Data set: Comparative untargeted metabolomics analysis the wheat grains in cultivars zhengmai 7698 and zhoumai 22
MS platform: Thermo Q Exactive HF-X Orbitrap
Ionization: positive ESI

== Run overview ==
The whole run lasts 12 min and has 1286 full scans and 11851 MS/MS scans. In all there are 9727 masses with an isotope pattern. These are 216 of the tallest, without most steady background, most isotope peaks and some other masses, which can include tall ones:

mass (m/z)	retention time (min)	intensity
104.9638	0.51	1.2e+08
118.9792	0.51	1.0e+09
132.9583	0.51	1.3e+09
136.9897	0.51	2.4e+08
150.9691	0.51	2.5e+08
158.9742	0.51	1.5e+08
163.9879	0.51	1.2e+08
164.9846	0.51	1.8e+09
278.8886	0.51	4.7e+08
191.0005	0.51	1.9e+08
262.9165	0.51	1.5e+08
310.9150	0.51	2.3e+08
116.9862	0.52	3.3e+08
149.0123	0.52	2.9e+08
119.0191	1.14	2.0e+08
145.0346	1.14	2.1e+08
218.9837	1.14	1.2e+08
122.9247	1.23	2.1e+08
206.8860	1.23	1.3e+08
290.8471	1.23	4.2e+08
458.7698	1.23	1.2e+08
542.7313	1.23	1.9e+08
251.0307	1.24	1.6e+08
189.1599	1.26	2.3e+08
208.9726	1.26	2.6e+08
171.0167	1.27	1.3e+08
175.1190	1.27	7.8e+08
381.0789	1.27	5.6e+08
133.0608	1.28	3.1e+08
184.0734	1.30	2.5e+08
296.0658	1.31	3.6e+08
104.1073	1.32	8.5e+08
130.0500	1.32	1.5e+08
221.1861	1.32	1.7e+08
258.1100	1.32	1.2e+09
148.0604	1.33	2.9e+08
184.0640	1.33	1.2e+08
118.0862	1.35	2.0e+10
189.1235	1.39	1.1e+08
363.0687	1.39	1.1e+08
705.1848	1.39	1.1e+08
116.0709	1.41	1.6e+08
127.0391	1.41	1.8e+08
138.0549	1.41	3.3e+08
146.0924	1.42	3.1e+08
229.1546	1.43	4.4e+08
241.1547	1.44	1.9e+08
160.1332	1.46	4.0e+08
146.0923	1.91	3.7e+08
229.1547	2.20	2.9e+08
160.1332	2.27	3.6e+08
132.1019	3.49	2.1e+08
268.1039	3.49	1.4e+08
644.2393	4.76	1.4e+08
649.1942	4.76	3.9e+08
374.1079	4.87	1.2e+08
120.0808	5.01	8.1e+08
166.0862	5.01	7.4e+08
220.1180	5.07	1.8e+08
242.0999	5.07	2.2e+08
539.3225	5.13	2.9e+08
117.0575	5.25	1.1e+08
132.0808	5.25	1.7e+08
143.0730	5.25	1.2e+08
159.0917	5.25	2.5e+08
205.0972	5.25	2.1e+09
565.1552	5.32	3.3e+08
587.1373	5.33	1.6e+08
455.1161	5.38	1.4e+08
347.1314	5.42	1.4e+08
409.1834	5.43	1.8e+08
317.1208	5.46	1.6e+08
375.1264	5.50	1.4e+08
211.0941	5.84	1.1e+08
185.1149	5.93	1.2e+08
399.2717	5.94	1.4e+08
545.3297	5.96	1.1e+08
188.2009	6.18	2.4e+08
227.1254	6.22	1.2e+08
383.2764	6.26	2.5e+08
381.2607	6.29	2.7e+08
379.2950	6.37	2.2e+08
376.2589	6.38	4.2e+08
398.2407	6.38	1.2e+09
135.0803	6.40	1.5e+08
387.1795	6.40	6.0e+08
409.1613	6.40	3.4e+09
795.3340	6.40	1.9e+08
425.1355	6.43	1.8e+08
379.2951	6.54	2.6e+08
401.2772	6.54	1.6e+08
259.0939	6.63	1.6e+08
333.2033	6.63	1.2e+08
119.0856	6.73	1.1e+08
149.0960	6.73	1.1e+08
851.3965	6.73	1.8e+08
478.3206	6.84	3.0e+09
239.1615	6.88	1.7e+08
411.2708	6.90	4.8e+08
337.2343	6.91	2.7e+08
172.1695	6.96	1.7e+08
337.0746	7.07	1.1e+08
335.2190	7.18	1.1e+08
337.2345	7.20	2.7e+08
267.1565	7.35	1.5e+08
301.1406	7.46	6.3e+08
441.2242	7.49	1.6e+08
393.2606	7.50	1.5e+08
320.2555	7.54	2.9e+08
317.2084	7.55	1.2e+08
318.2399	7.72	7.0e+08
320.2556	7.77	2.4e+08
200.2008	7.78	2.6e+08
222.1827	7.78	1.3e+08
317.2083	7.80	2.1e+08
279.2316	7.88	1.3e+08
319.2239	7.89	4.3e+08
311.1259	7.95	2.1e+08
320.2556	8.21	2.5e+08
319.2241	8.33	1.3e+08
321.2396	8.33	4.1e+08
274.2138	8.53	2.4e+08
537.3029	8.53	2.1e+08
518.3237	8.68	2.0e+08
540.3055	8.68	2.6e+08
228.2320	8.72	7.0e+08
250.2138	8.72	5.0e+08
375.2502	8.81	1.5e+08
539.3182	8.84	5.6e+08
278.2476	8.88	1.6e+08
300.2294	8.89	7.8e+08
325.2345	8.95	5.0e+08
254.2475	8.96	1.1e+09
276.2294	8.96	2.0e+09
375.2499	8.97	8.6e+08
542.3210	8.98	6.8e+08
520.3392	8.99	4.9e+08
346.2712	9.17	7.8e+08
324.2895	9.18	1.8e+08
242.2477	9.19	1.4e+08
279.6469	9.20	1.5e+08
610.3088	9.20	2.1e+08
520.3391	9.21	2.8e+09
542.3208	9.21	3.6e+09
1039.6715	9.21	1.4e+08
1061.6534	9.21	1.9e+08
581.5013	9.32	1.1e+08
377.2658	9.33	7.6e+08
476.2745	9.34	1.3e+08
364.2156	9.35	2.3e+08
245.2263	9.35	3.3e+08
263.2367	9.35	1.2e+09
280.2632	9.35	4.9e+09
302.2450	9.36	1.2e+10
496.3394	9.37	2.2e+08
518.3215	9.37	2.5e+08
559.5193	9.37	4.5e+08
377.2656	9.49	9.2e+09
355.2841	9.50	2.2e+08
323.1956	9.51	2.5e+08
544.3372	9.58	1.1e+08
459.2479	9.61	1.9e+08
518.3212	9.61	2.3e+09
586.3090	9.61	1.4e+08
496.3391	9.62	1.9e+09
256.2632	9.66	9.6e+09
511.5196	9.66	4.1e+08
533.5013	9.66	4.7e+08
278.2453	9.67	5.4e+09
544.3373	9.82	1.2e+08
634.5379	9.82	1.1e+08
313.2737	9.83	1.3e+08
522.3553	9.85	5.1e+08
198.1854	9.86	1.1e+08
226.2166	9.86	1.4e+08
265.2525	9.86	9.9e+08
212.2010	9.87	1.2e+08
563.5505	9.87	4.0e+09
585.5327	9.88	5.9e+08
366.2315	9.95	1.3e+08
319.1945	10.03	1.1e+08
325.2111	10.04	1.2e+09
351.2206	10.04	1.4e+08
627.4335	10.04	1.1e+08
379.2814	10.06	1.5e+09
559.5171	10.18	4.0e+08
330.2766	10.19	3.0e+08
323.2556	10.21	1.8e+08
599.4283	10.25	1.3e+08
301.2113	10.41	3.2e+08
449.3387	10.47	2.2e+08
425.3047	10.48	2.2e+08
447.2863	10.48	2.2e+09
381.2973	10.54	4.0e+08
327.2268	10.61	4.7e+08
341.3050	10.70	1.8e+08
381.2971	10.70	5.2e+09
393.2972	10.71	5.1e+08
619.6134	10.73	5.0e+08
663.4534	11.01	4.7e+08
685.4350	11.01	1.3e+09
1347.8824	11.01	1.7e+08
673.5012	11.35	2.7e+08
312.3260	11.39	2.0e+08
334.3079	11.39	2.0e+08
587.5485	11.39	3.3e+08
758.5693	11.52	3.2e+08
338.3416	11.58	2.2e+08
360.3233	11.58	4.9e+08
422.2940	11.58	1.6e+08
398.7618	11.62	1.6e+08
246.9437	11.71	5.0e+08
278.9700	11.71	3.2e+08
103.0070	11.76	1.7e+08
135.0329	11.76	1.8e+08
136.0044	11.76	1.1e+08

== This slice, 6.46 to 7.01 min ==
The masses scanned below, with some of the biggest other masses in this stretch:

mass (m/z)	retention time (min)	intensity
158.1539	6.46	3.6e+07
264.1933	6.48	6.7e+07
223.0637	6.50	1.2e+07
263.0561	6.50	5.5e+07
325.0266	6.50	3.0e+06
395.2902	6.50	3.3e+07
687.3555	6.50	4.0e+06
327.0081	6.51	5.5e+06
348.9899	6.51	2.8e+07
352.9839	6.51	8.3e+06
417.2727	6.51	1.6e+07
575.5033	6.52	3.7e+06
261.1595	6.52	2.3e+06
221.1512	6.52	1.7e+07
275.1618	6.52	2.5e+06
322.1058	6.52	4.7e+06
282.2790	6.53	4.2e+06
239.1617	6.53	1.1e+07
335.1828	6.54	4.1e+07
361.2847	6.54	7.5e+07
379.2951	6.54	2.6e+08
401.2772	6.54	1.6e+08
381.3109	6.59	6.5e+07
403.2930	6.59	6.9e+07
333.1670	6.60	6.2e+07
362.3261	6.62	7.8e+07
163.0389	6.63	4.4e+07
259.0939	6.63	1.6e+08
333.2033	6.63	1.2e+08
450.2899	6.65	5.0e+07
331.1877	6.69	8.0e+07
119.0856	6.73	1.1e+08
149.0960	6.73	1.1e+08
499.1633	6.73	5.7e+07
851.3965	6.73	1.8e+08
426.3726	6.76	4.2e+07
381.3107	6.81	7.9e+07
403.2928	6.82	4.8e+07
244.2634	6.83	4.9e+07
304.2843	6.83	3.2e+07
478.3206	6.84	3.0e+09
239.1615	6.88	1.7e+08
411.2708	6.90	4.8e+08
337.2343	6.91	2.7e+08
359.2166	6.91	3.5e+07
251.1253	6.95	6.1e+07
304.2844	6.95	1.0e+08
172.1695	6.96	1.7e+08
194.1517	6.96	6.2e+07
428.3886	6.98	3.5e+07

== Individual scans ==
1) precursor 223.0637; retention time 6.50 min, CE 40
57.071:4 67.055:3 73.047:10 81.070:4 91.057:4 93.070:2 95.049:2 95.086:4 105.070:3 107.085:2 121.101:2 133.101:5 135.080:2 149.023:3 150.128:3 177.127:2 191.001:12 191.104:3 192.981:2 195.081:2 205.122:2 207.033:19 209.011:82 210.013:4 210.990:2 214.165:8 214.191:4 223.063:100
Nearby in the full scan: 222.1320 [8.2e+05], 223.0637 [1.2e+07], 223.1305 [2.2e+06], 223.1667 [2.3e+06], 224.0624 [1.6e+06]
Small ions: 81.070 C6H9+, 57.071 C4H9+.

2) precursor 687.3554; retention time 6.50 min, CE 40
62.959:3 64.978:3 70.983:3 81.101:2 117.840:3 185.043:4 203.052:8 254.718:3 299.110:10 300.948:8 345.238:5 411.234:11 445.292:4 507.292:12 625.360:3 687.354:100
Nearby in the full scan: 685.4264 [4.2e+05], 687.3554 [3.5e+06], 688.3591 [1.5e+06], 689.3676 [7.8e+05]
Tentative composition C32H56NaO14+.

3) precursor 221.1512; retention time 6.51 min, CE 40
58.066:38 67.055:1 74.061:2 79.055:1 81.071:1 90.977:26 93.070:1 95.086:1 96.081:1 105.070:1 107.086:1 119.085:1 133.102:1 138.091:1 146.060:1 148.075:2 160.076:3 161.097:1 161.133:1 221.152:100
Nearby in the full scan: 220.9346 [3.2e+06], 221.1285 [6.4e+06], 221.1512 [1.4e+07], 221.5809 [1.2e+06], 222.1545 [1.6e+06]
Tentative composition C12H22NaO2+. This spectrum alone may not be enough to confirm it.

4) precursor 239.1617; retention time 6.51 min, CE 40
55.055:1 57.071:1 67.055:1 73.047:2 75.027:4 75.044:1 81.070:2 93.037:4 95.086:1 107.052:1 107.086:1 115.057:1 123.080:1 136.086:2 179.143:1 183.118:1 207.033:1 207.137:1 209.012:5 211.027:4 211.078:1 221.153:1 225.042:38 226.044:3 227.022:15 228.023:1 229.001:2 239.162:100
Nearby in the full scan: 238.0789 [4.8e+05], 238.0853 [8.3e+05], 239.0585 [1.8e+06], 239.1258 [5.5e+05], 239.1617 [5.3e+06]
Likely siloxane background ion.

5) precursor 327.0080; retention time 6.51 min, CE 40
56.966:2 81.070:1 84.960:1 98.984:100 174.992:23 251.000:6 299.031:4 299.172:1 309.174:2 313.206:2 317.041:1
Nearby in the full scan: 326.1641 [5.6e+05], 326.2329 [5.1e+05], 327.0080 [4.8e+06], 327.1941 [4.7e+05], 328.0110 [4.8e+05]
Tentative composition C9H19Cl3O4P+.
Ranked candidates for C9H18Cl3O4P [M+H]+: Tris(2-chloropropyl) phosphate, CC(Cl)COP(=O)(OCC(C)Cl)OCC(C)Cl, p=0.38; Tris(1-chloro-2-propyl)phosphate, CC(CCl)OP(=O)(OC(C)CCl)OC(C)CCl, p=0.17; bis(1-chloropropan-2-yl) 2-chloropropyl phosphate, CC(Cl)COP(=O)(OC(C)CCl)OC(C)CCl, p=0.06; 1-chloropropan-2-yl bis(2-chloropropyl) phosphate, CC(Cl)COP(=O)(OCC(C)Cl)OC(C)CCl, p=0.04; Tris(3-chloropropyl) phosphate, O=P(OCCCCl)(OCCCCl)OCCCCl, p=0.04; not listed, p=0.31

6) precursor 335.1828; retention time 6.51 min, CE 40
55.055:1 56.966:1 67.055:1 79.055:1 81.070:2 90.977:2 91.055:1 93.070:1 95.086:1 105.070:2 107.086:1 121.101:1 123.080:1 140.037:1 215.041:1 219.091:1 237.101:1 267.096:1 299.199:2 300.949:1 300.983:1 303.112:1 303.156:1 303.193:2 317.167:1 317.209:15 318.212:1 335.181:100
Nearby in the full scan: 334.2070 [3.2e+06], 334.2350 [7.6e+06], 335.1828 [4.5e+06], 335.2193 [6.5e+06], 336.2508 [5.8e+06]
Small ions: 121.101 C9H13+, 105.070 C8H9+, 95.086 C7H11+, 93.070 C7H9+, 81.070 C6H9+, 79.055 C6H7+, 67.055 C5H7+. The spectrum may be mixed.

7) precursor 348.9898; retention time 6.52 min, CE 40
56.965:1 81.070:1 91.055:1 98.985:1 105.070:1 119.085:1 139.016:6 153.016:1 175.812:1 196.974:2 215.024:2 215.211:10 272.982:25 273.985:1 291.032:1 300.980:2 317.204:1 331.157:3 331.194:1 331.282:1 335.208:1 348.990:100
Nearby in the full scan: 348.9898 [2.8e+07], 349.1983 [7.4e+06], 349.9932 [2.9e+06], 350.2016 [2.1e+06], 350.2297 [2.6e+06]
[M+Na]+ of C9H18Cl3O4P; a weak lead is Tris(1-chloro-2-propyl)phosphate, CC(CCl)OP(=O)(OC(C)CCl)OC(C)CCl or something close to it. Likely class: Organic phosphoric acids and derivatives.
Ranked candidates for C9H18Cl3O4P [M+Na]+: Tris(1-chloro-2-propyl)phosphate, CC(CCl)OP(=O)(OC(C)CCl)OC(C)CCl, p=0.44; Tris(3-chloropropyl) phosphate, O=P(OCCCCl)(OCCCCl)OCCCCl, p=0.07; bis(1-chloropropan-2-yl) 2-chloropropyl phosphate, CC(Cl)COP(=O)(OC(C)CCl)OC(C)CCl, p=0.06; Tris(2-chloropropyl) phosphate, CC(Cl)COP(=O)(OCC(C)Cl)OCC(C)Cl, p=0.06; not listed, p=0.37
Annotated peaks: 81.070: C6H9+; 91.055: C7H7+; 105.070: C8H9+; 119.085: C9H11+; 291.032: C9H18Cl2O4P+ (loss of ClNa); 348.990: C9H18Cl3NaO4P+ (precursor)

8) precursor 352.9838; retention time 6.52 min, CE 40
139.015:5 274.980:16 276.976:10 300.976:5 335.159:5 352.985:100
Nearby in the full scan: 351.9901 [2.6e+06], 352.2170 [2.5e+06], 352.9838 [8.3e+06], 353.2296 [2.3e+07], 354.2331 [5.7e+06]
Likely inorganic or metal-containing ion. The spectrum may be mixed.

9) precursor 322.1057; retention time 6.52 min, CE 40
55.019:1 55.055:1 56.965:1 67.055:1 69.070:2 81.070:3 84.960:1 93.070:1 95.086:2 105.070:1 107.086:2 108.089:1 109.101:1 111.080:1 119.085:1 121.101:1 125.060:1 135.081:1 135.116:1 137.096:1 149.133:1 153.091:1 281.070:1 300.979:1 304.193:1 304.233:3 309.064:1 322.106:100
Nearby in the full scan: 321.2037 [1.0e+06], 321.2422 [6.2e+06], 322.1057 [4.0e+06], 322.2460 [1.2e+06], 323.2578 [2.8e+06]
Small ions: 135.081 C9H11O+, 121.101 C9H13+, 111.080 C7H11O+, 109.101 C8H13+, 107.086 C8H11+, 105.070 C8H9+, 95.086 C7H11+, 93.070 C7H9+, 81.070 C6H9+, 69.070 C5H9+, 67.055 C5H7+, 55.055 C4H7+, 55.019 C3H3O+.

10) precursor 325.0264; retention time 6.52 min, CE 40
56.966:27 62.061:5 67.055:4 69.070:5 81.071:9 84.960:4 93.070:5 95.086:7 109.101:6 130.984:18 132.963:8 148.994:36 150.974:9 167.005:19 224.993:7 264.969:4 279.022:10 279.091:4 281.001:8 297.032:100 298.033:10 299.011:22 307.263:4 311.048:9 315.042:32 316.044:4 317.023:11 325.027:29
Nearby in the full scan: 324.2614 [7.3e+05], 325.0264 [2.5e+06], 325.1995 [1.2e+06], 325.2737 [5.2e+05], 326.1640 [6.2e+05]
Reads as calcium adduct ion (CaC9H17O8S+). The spectrum may be mixed.

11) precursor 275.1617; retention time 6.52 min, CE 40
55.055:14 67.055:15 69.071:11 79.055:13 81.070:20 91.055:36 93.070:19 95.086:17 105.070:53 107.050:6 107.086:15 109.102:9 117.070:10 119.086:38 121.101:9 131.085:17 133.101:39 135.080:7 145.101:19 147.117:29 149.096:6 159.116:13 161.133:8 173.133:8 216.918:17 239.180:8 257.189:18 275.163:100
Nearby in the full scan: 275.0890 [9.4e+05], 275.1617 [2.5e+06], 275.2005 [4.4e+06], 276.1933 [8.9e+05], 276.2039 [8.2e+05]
Tentative composition C15H24NaO3+. A better scan would help confirm this. The spectrum may be mixed.
Annotated peaks: 55.055: C4H7+; 67.055: C5H7+; 69.071: C5H9+; 79.055: C6H7+; 81.070: C6H9+; 91.055: C7H7+; 93.070: C7H9+; 95.086: C7H11+; 105.070: C8H9+; 107.050: C7H7O+; 107.086: C8H11+; 109.102: C8H13+; 117.070: C9H9+; 119.086: C9H11+; 121.101: C9H13+; 131.085: C10H11+; 133.101: C10H13+; 135.080: C9H11O+; 145.101: C11H13+; 147.117: C11H15+; 149.096: C10H13O+; 159.116: C12H15+; 161.133: C12H17+; 173.133: C13H17+; 275.163: C15H24NaO3+ (precursor)

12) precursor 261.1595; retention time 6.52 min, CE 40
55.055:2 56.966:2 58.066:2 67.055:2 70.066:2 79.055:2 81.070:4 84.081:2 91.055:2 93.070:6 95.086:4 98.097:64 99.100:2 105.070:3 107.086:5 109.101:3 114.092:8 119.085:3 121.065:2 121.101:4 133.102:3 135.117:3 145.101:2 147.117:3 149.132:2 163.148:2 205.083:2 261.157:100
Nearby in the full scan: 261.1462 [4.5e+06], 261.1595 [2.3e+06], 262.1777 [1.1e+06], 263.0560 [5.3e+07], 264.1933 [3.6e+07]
Formula candidates: C15H21N2O2+, score 0.68. If right, neutral C15H20N2O2, [M+H]+. If C15H21N2O2+: fragments: 147.117 C11H15+, 135.117 C10H15+, 133.102 C10H13+, 121.101 C9H13+, 119.085 C9H11+, 114.092 C6H12NO+, 109.101 C8H13+, 107.086 C8H11+, 105.070 C8H9+, 98.097 C6H12N+, 95.086 C7H11+, 93.070 C7H9+, 81.070 C6H9+. The spectrum may be mixed.

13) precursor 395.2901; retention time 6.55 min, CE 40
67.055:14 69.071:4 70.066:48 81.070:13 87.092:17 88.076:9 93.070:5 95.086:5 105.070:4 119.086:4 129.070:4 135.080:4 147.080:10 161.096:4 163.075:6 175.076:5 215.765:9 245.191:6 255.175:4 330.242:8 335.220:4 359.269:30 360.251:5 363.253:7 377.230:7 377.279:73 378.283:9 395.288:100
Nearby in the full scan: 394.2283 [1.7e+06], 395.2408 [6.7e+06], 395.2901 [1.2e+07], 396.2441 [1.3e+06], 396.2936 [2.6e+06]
Small ions: 129.070 C10H9+, 119.086 C9H11+, 105.070 C8H9+, 95.086 C7H11+, 93.070 C7H9+, 88.076 C4H10NO+, 87.092 C4H11N2+, 81.070 C6H9+, 70.066 C4H8N+, 67.055 C5H7+. Often a marker: 70.066 (proline immonium); isomers are possible.

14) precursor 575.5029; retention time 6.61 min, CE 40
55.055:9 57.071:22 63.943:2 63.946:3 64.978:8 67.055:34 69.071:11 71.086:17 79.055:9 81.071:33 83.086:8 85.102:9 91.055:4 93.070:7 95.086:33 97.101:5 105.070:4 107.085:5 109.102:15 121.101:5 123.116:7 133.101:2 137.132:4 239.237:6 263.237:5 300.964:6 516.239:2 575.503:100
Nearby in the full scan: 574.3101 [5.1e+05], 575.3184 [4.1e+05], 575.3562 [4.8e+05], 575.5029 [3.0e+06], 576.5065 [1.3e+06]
Likely formula C37H68O5 ([M+H-H2O]+, ion C37H67O4+). Likely class: Glycerolipids.
Annotated peaks: 55.055: C4H7+; 57.071: C4H9+; 67.055: C5H7+; 69.071: C5H9+; 71.086: C5H11+; 79.055: C6H7+; 81.071: C6H9+; 83.086: C6H11+; 85.102: C6H13+; 91.055: C7H7+; 93.070: C7H9+; 95.086: C7H11+; 97.101: C7H13+; 105.070: C8H9+; 107.085: C8H11+; 109.102: C8H13+; 121.101: C9H13+; 123.116: C9H15+; 133.101: C10H13+; 137.132: C10H17+; 239.237: C16H31O+; 263.237: C18H31O+; 575.503: C37H67O4+ (precursor)

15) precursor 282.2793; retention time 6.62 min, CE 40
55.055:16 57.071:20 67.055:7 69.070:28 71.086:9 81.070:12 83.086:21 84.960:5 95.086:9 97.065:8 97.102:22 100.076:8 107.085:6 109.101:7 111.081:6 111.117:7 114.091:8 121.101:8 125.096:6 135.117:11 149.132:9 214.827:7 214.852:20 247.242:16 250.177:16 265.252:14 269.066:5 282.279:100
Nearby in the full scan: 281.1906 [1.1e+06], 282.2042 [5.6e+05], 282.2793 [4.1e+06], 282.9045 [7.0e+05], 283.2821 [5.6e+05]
Composition C18H36NO+; not identified further.
Annotated peaks: 55.055: C4H7+; 57.071: C4H9+; 67.055: C5H7+; 69.070: C5H9+; 71.086: C5H11+; 81.070: C6H9+; 83.086: C6H11+; 95.086: C7H11+; 97.065: C6H9O+; 97.102: C7H13+; 100.076: C5H10NO+; 107.085: C8H11+; 109.101: C8H13+; 111.081: C7H11O+; 111.117: C8H15+; 114.091: C6H12NO+; 121.101: C9H13+; 125.096: C8H13O+; 135.117: C10H15+; 149.132: C11H17+; 247.242: C18H31+ (loss of H2O + NH3); 282.279: C18H36NO+ (precursor)

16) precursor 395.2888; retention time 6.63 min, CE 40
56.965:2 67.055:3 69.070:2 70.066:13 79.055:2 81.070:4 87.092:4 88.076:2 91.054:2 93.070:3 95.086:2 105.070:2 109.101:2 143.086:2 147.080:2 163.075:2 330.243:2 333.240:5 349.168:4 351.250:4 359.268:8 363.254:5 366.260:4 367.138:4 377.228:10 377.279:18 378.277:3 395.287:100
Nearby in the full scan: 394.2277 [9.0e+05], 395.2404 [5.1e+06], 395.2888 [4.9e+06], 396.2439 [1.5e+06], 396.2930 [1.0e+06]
Losses from the precursor: H2O to 377.279, 2 H2O to 359.268. Small ions: 143.086 C11H11+, 109.101 C8H13+, 105.070 C8H9+, 95.086 C7H11+, 93.070 C7H9+, 91.054 C7H7+, 88.076 C4H10NO+, 87.092 C4H11N2+, 81.070 C6H9+, 79.055 C6H7+, 70.066 C4H8N+, 69.070 C5H9+, 67.055 C5H7+. Often a marker: 70.066 (proline immonium); isomers are possible. The spectrum may be mixed.

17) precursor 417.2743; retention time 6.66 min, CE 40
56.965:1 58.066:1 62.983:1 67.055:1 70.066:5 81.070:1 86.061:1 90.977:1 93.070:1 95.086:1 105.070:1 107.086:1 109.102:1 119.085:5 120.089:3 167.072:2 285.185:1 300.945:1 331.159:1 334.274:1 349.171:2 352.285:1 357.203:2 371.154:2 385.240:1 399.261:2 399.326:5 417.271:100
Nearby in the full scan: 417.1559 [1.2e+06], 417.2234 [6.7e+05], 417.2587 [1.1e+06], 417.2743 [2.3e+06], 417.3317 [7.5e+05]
Small ions: 119.085 C9H11+, 109.102 C8H13+, 107.086 C8H11+, 105.070 C8H9+, 95.086 C7H11+, 93.070 C7H9+, 86.061 C4H8NO+, 81.070 C6H9+, 70.066 C4H8N+, 67.055 C5H7+, 58.066 C3H8N+. Often a marker: 70.066 (proline immonium); isomers are possible. The spectrum may be mixed.

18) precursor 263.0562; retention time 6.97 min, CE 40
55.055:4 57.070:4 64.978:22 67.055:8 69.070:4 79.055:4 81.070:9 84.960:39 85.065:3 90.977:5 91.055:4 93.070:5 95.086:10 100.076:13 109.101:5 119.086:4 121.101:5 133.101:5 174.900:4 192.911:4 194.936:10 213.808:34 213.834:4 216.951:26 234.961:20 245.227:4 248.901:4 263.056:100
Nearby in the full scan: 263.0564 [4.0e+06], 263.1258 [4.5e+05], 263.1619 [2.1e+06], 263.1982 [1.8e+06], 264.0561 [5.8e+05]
Small ions: 119.086 C9H11+, 100.076 C5H10NO+, 93.070 C7H9+, 91.055 C7H7+, 79.055 C6H7+, 67.055 C5H7+, 57.070 C4H9+, 55.055 C4H7+. The spectrum may be mixed.

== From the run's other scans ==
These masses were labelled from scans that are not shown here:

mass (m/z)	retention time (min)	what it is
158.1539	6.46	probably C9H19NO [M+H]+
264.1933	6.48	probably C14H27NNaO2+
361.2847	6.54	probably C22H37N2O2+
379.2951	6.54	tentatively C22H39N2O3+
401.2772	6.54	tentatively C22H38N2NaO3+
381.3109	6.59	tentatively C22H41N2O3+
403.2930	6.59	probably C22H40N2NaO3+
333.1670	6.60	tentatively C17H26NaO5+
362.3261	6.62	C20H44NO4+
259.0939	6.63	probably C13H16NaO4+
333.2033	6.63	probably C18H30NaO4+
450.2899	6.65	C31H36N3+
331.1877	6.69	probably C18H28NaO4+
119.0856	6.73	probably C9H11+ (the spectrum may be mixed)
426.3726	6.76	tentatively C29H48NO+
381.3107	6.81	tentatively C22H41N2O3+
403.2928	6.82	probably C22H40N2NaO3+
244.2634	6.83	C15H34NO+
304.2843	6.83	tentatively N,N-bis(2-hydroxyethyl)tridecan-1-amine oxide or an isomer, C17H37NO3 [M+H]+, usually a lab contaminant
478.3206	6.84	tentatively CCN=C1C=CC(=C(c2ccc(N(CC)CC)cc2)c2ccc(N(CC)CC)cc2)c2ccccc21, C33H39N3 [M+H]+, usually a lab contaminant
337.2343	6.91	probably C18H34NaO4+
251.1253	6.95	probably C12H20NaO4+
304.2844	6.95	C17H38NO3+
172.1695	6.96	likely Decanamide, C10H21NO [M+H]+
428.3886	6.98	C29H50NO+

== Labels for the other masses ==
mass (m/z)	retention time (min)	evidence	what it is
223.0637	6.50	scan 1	not assigned
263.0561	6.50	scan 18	not assigned
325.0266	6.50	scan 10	probably a calcium adduct ion
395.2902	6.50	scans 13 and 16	not assigned
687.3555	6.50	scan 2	tentatively C32H56NaO14+
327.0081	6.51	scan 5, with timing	probably [M+H]+ of the molecule that gives 348.9899 (tentatively Tris(1-chloro-2-propyl)phosphate or an isomer), usually a lab contaminant
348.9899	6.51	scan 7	tentatively Tris(1-chloro-2-propyl)phosphate or an isomer, C9H18Cl3O4P [M+Na]+, usually a lab contaminant
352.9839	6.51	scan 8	probably an inorganic or metal-containing ion
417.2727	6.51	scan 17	not assigned
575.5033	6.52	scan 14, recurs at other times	probably C37H68O5 [M+H-H2O]+ (perhaps background, or a peak's tail)
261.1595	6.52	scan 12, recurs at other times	not assigned (perhaps background, or a peak's tail)
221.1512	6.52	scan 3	tentatively C12H22NaO2+
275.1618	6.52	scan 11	tentatively C15H24NaO3+ (the spectrum may be mixed)
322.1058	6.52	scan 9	not assigned
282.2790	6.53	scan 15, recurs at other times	C18H36NO+ (perhaps background, or a peak's tail)
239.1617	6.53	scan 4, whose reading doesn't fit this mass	not assigned
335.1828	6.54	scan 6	not assigned
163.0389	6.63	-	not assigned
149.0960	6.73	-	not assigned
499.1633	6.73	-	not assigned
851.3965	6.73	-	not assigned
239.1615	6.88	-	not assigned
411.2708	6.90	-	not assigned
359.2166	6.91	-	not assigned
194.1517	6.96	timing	probably [M+Na]+ of the molecule that gives 172.1695 (likely Decanamide)

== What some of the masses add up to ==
- At 6.51 min, 2 masses probably come from one molecule, tentatively Tris(1-chloro-2-propyl)phosphate or an isomer (C9H18Cl3O4P), usually a lab contaminant: 348.9899 [M+Na]+ and 327.0081 [M+H]+.
- At 6.96 min, 2 masses probably come from one molecule, likely Decanamide (C10H21NO): 172.1695 [M+H]+ and 194.1517 [M+Na]+.